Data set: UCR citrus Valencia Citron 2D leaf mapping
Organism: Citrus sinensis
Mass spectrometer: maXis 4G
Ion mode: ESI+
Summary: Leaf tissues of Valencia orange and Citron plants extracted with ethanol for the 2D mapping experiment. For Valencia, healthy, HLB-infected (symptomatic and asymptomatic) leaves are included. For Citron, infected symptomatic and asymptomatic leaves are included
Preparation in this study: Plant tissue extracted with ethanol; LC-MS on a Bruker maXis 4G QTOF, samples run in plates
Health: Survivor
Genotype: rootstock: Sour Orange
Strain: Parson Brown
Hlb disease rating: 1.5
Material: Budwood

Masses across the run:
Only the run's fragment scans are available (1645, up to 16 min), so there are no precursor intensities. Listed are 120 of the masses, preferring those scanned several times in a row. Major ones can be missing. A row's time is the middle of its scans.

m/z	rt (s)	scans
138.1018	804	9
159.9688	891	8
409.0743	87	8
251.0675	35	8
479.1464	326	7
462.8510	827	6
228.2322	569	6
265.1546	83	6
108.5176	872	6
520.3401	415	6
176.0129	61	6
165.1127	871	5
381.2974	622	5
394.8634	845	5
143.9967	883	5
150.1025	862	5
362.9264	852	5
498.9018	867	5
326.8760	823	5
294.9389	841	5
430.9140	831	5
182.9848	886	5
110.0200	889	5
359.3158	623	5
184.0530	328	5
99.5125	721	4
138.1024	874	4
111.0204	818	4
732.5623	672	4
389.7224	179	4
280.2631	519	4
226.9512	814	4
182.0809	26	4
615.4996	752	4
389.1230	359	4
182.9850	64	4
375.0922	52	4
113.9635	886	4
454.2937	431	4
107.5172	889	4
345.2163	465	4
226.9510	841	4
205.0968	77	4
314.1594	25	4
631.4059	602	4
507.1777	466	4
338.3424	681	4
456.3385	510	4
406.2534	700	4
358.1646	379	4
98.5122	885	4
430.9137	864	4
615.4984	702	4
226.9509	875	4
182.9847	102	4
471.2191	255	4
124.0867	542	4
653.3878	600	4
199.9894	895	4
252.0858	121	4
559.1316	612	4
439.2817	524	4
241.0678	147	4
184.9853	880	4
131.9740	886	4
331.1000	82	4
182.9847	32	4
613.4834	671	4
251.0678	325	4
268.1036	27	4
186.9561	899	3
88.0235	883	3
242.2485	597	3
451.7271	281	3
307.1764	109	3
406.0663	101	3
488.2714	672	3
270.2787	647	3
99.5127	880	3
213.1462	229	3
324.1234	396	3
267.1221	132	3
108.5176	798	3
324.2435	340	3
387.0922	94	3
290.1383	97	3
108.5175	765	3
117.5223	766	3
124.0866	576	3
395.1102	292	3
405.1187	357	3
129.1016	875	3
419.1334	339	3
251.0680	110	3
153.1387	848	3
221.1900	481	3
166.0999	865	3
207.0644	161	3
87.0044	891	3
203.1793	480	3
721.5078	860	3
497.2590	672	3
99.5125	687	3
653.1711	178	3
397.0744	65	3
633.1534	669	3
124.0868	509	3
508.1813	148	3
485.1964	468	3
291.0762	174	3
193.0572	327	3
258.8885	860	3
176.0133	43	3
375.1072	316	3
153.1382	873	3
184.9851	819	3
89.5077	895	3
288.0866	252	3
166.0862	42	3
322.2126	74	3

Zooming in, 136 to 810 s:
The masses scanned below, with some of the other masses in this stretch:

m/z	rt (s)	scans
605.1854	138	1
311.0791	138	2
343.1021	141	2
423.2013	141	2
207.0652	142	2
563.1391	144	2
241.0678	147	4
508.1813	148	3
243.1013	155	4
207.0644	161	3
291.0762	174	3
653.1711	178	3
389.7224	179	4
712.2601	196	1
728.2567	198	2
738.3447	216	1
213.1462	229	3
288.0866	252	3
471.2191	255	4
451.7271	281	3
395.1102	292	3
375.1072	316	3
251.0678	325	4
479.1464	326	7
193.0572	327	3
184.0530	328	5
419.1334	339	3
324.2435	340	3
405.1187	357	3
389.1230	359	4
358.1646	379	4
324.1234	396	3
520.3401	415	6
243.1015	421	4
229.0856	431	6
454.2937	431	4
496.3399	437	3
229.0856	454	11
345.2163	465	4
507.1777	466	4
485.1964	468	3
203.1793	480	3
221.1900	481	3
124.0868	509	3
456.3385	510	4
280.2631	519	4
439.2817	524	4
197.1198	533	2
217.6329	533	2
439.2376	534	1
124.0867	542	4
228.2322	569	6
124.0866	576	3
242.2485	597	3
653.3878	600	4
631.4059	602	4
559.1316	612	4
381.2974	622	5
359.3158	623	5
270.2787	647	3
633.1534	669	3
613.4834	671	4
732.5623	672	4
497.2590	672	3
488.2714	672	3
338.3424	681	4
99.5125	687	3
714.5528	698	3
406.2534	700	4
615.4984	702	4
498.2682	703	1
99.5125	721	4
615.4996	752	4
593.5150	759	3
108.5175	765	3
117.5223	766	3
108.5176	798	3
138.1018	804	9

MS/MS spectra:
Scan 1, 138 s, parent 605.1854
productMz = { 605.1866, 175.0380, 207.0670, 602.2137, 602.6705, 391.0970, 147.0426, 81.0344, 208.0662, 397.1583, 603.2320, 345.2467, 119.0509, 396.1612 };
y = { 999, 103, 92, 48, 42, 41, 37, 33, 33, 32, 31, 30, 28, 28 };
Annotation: Best ion formula, uncertain: C27H34NaO14+.
Annotated peaks:
- 81.0344 C5H5O+
- 391.0970 C17H20NaO9+
- 397.1583 C21H26NaO6+
- 605.1866 precursor

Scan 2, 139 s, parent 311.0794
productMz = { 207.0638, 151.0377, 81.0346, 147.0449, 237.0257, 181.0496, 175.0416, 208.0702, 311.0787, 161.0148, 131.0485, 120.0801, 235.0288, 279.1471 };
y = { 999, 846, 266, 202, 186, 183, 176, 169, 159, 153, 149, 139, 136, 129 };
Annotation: By mass alone: 81.0346 C5H5O+.

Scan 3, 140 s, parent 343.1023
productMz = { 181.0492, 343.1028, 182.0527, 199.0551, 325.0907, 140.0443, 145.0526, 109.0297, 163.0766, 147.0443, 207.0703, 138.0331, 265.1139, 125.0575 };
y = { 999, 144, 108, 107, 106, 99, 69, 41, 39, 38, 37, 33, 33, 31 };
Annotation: Best ion formula, uncertain: C15H19O9+. Possibly formed in the source.
Annotated peaks:
- 109.0297 C6H5O2+
- 181.0492 C9H9O4+
- 325.0907 C15H17O8+ (loss of H2O)
- 343.1028 precursor

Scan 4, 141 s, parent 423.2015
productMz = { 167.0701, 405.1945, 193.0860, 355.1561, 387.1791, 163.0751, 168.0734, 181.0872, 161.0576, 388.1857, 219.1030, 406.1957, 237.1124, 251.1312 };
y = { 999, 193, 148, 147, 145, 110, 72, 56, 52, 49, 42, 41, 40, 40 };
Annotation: [M+H]+ of C22H30O8; best candidate, uncertain: 5,5'-Dimethoxysecoisolariciresinol, COc1cc(CC(CO)C(CO)Cc2cc(OC)c(O)c(OC)c2)cc(OC)c1O. Likely class: Dibenzylbutane lignans.
Candidates for C22H30O8 [M+H]+, with the chance of each:
- 0.57 5,5'-Dimethoxysecoisolariciresinol, COc1cc(CC(CO)C(CO)Cc2cc(OC)c(O)c(OC)c2)cc(OC)c1O
- 0.43 not listed
Annotated peaks:
- 163.0751 C10H11O2+
- 167.0701 C9H11O3+
- 181.0872 C10H13O3+
- 193.0860 C11H13O3+
- 219.1030 C13H15O3+
- 237.1124 C13H17O4+
- 355.1561 C21H23O5+
- 387.1791 C22H27O6+ (loss of 2 H2O)

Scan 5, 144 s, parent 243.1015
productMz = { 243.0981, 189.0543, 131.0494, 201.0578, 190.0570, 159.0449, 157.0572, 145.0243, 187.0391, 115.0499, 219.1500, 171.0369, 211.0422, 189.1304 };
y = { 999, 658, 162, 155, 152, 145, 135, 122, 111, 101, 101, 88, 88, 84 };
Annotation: Mass differences fit C4H8 to 187.0391. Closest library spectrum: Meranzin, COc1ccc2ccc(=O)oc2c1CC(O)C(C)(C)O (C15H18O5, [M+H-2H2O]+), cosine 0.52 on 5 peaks; too weak to name it.

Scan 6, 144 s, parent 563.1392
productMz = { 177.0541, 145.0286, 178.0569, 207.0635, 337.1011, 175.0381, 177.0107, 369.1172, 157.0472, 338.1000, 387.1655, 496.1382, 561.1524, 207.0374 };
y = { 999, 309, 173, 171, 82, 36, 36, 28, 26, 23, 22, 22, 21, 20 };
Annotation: Best ion formula, uncertain: C26H27O14+.
Candidates for C26H26O14 [M+H]+, with the chance of each:
- 0.26 COc1cc(C=CC(=O)OC(C(=O)O)C(O)C(OC(=O)C=Cc2ccc(O)c(OC)c2)C(O)C(=O)O)ccc1O
- 0.09 COc1cc(C=CC(=O)OC(C(=O)O)C(O)C(O)C(OC(=O)C=Cc2ccc(O)c(OC)c2)C(=O)O)ccc1O (in silico)
- 0.65 not listed
Annotated peaks:
- 145.0286 C9H5O2+
- 177.0541 C10H9O3+
- 207.0635 C11H11O4+

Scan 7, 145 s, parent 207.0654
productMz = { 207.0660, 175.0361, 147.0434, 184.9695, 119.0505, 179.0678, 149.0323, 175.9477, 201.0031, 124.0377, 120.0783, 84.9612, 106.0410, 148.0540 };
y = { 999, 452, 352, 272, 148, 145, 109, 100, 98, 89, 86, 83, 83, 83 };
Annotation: Composition C11H11O4+; not identified further. Possibly formed in the source.

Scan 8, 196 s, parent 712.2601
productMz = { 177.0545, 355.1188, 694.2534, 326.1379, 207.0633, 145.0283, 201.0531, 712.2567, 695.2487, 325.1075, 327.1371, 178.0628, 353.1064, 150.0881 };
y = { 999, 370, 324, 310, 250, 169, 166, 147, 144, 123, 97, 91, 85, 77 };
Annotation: Likely formula C36H41NO14 ([M+H]+, ion C36H42NO14+).
Annotated peaks:
- 145.0283 C9H5O2+
- 177.0545 C10H9O3+
- 201.0531 C12H9O3+
- 207.0633 C11H11O4+
- 325.1075 C19H17O5+
- 326.1379 C19H20NO4+
- 327.1371 C23H19O2+
- 353.1064 C13H21O11+
- 355.1188 C20H19O6+
- 694.2534 C36H40NO13+ (loss of H2O)
- 712.2567 precursor

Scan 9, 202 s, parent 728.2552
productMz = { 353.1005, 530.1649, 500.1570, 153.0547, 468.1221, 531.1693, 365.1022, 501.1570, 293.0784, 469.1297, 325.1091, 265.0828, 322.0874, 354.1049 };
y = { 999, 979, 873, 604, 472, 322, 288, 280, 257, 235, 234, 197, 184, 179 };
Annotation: Ranked ion formulas (unconfirmed): C36H42NO15+, score 0.18.

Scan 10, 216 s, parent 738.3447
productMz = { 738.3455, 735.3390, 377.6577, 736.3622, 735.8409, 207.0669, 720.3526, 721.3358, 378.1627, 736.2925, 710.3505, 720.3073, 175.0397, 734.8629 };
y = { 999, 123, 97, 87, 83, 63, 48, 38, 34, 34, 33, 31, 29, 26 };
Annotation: Mass differences fit CO to 710.3505.

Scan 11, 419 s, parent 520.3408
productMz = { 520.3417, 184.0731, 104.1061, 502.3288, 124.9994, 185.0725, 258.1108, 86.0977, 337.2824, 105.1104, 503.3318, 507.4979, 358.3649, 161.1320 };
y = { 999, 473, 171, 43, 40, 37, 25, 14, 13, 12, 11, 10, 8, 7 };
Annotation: Level 3: LPC 18:2 | C26H50NO7P | [M+H]+.
Annotated peaks:
- 104.1061 C5H14NO+
- 124.9994 C2H6O4P+
- 184.0731 C5H15NO4P+
- 502.3288 C26H49NO6P+ (loss of H2O)
- 520.3417 precursor

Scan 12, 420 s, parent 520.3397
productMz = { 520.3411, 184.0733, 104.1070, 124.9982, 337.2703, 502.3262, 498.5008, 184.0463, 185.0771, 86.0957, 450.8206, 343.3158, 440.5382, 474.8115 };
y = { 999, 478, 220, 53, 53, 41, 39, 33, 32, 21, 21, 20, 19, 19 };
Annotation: lysophosphatidylcholine; LPC 18:2; C26H50NO7P; [M+H]+.
Annotated peaks:
- 86.0957 C5H12N+
- 104.1070 C5H14NO+
- 124.9982 C2H6O4P+
- 184.0733 C5H15NO4P+
- 337.2703 C21H37O3+
- 502.3262 C26H49NO6P+ (loss of H2O)
- 520.3411 precursor

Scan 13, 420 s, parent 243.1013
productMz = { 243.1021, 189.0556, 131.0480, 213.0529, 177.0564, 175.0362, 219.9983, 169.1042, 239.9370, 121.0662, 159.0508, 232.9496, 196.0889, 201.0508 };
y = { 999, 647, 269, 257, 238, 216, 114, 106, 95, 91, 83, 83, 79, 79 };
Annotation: Composition C15H15O3+; not identified further. Likely class: Coumarins and derivatives.
Annotated peaks:
- 131.0480 C9H7O+
- 189.0556 C11H9O3+ (loss of C4H6)
- 213.0529 C13H9O3+ (loss of C2H6)
- 243.1021 precursor

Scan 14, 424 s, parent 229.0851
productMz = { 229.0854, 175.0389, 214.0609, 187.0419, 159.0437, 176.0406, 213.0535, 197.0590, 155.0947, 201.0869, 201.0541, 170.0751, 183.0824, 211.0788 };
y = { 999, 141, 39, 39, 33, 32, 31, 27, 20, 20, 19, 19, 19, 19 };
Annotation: Composition C14H13O3+; not identified further.
Annotated peaks:
- 159.0437 C10H7O2+ (loss of C4H6O)
- 175.0389 C10H7O3+ (loss of C4H6)
- 197.0590 C13H9O2+ (loss of CH4O)
- 201.0541 C12H9O3+ (loss of C2H4)
- 213.0535 C13H9O3+ (loss of CH4)
- 229.0854 precursor

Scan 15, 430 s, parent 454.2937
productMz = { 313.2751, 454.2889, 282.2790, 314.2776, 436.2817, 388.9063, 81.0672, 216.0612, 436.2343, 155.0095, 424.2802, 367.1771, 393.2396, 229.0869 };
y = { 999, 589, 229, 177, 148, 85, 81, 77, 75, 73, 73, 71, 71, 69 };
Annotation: Fragments are those of a lysophosphatidylethanolamine. Mass fits LPE 16:0, C21H44NO7P, as [M+H]+.
Annotated peaks:
- 155.0095 C3H8O5P+
- 216.0612 C5H15NO6P+
- 282.2790 C18H36NO+
- 313.2751 C19H37O3+
- 393.2396 C19H38O6P+ (loss of C2H7NO)
- 424.2802 C20H43NO6P+ (loss of CH2O)
- 436.2817 C21H43NO6P+ (loss of H2O)
- 454.2889 precursor

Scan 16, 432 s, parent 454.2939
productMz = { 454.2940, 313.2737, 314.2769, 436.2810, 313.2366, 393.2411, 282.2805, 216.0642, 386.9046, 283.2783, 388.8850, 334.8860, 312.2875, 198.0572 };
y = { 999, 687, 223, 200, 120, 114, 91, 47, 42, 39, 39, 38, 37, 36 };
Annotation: Level 3: LPE 16:0 | C21H44NO7P | [M+H]+.
Annotated peaks:
- 282.2805 C18H36NO+
- 312.2875 C19H38NO2+
- 313.2366 C18H33O4+
- 313.2737 C19H37O3+
- 393.2411 C19H38O6P+ (loss of C2H7NO)
- 436.2810 C21H43NO6P+ (loss of H2O)
- 454.2940 precursor

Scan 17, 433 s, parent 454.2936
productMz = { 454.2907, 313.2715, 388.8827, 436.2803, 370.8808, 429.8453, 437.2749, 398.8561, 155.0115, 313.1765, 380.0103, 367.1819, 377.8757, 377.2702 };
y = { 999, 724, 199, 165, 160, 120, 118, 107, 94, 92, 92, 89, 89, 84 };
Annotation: lysophosphatidylethanolamine; LPE 16:0; C21H44NO7P; [M+H]+.
Annotated peaks:
- 313.1765 C13H30O6P+
- 313.2715 C19H37O3+
- 436.2803 C21H43NO6P+ (loss of H2O)
- 454.2907 precursor

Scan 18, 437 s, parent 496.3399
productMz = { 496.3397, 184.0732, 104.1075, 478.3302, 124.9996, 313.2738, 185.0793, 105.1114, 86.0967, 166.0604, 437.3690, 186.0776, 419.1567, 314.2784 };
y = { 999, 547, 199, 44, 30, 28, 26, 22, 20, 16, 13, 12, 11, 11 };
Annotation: LPC 16:0, C24H50NO7P, [M+H]+; lysophosphatidylcholine by its class-specific fragments.
Annotated peaks:
- 104.1075 C5H14NO+
- 124.9996 C2H6O4P+
- 184.0732 C5H15NO4P+
- 313.2738 C19H37O3+
- 478.3302 C24H49NO6P+ (loss of H2O)
- 496.3397 precursor

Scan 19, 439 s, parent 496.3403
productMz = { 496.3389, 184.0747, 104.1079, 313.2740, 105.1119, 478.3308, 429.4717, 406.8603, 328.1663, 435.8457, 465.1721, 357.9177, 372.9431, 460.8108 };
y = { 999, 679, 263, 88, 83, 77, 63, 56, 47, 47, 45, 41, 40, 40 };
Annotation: [M+H]+ of LPC 16:0, C24H50NO7P (rule-based lipid annotation).
Annotated peaks:
- 104.1079 C5H14NO+
- 313.2740 C19H37O3+
- 478.3308 C24H49NO6P+ (loss of H2O)
- 496.3389 precursor

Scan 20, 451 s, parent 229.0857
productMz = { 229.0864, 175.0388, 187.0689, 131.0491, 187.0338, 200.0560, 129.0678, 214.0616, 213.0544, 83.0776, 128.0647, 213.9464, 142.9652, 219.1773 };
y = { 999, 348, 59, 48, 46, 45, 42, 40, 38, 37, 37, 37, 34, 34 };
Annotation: Composition C14H13O3+; not identified further.
Candidates, with the chance of each:
- 0.10 Marmesin, CC(C)(O)C1Cc2cc3ccc(=O)oc3cc2O1 as [M+H-H2O]+
- 0.09 O=c1oc2ccccc2c2c1OCCC=CC2 as [M+H]+
- 0.07 2-prop-1-en-2-yl-2,3-dihydrofuro[2,3-g]chromen-6-one, C=C(C)C1Cc2cc3oc(=O)ccc3cc2O1 as [M+H]+
- 0.04 O=c1oc2ccccc2c2c1CC=CCCO2 as [M+H]+
- 0.70 not listed
Annotated peaks:
- 131.0491 C9H7O+ (loss of C5H6O2)
- 175.0388 C10H7O3+ (loss of C4H6)
- 213.0544 C13H9O3+ (loss of CH4)
- 229.0864 precursor

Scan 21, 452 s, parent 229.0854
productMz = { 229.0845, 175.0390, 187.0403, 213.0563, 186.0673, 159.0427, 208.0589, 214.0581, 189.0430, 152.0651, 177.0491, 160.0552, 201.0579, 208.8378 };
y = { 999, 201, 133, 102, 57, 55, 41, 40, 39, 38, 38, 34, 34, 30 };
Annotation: Composition C14H13O3+; not identified further.
Annotated peaks:
- 159.0427 C10H7O2+ (loss of C4H6O)
- 175.0390 C10H7O3+ (loss of C4H6)
- 187.0403 C11H7O3+ (loss of C3H6)
- 213.0563 C13H9O3+ (loss of CH4)
- 229.0845 precursor

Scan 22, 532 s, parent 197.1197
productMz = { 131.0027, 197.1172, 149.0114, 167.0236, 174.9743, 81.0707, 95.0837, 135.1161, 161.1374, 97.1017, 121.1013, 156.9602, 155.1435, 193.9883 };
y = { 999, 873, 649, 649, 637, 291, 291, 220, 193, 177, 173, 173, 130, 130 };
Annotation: By mass alone: 97.1017 C7H13+, 81.0707 C6H9+.

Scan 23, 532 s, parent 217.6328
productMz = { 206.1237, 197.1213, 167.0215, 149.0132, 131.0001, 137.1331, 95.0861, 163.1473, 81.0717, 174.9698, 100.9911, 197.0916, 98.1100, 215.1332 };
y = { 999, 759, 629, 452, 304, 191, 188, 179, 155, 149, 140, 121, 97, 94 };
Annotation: Unassigned.

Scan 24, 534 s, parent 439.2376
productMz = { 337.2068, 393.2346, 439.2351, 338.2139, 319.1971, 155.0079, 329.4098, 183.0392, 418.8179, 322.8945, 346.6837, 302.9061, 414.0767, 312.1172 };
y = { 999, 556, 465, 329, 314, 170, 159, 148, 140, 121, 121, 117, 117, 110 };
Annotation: Mass differences fit CH2O2 to 393.2346. Ranked ion formulas (unconfirmed): C21H35N4O4S+, score 0.08.

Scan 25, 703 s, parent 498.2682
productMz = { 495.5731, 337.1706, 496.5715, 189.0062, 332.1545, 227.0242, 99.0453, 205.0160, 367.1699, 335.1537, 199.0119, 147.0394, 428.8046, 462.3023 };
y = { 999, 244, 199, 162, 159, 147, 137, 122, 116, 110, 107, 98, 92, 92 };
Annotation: By mass alone: 99.0453 C5H7O2+.

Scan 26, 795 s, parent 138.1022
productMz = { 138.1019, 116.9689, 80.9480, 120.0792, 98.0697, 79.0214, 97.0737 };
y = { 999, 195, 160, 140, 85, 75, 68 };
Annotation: Best ion formula, uncertain: C7H12N3+. A better scan would help confirm this.

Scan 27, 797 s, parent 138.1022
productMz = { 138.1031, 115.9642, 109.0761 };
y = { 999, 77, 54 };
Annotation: Composition C7H12N3+; not identified further. A better scan would help confirm this.

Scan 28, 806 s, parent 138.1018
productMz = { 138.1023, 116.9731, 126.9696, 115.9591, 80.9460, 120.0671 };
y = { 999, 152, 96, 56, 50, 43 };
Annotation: Best ion formula, uncertain: C7H12N3+.

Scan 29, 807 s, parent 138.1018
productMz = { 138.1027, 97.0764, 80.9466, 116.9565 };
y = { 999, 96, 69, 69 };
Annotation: Best ion formula, uncertain: C7H12N3+.

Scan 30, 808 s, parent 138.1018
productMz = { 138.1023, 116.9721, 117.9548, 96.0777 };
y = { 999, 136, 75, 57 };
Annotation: Composition C7H12N3+; not identified further. A better scan would help confirm this.

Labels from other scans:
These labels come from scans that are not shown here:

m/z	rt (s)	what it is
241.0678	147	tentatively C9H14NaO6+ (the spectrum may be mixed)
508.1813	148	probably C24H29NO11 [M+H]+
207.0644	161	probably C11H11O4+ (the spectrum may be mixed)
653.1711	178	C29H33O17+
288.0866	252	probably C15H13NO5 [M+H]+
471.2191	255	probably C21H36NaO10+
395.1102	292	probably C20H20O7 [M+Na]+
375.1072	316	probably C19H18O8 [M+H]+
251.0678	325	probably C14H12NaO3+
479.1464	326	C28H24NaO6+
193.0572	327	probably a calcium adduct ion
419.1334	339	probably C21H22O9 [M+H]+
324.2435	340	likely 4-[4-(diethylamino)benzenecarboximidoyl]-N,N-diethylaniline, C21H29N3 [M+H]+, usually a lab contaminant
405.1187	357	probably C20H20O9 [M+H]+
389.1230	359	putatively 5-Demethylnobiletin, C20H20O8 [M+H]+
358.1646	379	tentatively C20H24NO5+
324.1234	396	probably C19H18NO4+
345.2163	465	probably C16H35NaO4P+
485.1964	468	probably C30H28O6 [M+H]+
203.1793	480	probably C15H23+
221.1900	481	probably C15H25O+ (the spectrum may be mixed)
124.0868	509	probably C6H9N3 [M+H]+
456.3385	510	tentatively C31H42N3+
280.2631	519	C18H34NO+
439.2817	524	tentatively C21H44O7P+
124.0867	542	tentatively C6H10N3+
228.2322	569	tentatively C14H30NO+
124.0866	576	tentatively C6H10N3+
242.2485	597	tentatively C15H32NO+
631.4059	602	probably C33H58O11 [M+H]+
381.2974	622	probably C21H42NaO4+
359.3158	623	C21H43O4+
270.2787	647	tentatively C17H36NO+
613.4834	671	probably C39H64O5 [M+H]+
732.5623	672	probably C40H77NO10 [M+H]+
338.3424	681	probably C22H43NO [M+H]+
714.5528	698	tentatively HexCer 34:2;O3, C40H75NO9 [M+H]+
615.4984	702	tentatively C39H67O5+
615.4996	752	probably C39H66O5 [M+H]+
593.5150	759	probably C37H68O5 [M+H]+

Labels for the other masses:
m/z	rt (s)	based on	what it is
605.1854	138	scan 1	tentatively C27H34NaO14+
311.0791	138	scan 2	no label
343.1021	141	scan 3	tentatively C15H19O9+
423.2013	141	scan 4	tentatively 5,5'-Dimethoxysecoisolariciresinol, C22H30O8 [M+H]+
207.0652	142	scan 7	probably C11H11O4+
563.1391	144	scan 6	tentatively C26H27O14+
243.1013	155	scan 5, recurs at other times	no label (perhaps background, or a peak's tail)
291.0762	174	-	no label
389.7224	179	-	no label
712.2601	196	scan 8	probably C36H41NO14 [M+H]+
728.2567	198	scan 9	no label
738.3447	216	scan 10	no label
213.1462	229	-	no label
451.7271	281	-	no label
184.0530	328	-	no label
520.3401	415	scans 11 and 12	LPC 18:2, C26H50NO7P [M+H]+
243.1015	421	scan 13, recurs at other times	C15H15O3+ (perhaps background, or a peak's tail)
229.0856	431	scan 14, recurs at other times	C14H13O3+ (perhaps background, or a peak's tail)
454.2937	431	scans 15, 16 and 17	LPE 16:0, C21H44NO7P [M+H]+
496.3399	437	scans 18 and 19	LPC 16:0, C24H50NO7P [M+H]+
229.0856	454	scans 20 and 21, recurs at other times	C14H13O3+ (perhaps background, or a peak's tail)
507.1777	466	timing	probably [M+Na]+ of the molecule that gives 485.1964 (C30H28O6)
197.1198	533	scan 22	no label
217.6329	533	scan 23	no label
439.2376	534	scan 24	no label
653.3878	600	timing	probably [M+Na]+ of the molecule that gives 631.4059 (C33H58O11)
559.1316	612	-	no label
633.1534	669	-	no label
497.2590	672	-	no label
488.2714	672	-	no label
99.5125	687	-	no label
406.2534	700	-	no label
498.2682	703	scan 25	no label
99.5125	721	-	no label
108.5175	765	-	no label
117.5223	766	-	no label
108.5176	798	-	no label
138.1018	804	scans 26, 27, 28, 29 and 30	tentatively C7H12N3+

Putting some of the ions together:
- At 468 s, 2 masses probably come from one molecule, C30H28O6: 485.1964 [M+H]+ and 507.1777 [M+Na]+.
- At 602 s, 2 masses probably come from one molecule, C33H58O11: 631.4059 [M+H]+ and 653.3878 [M+Na]+.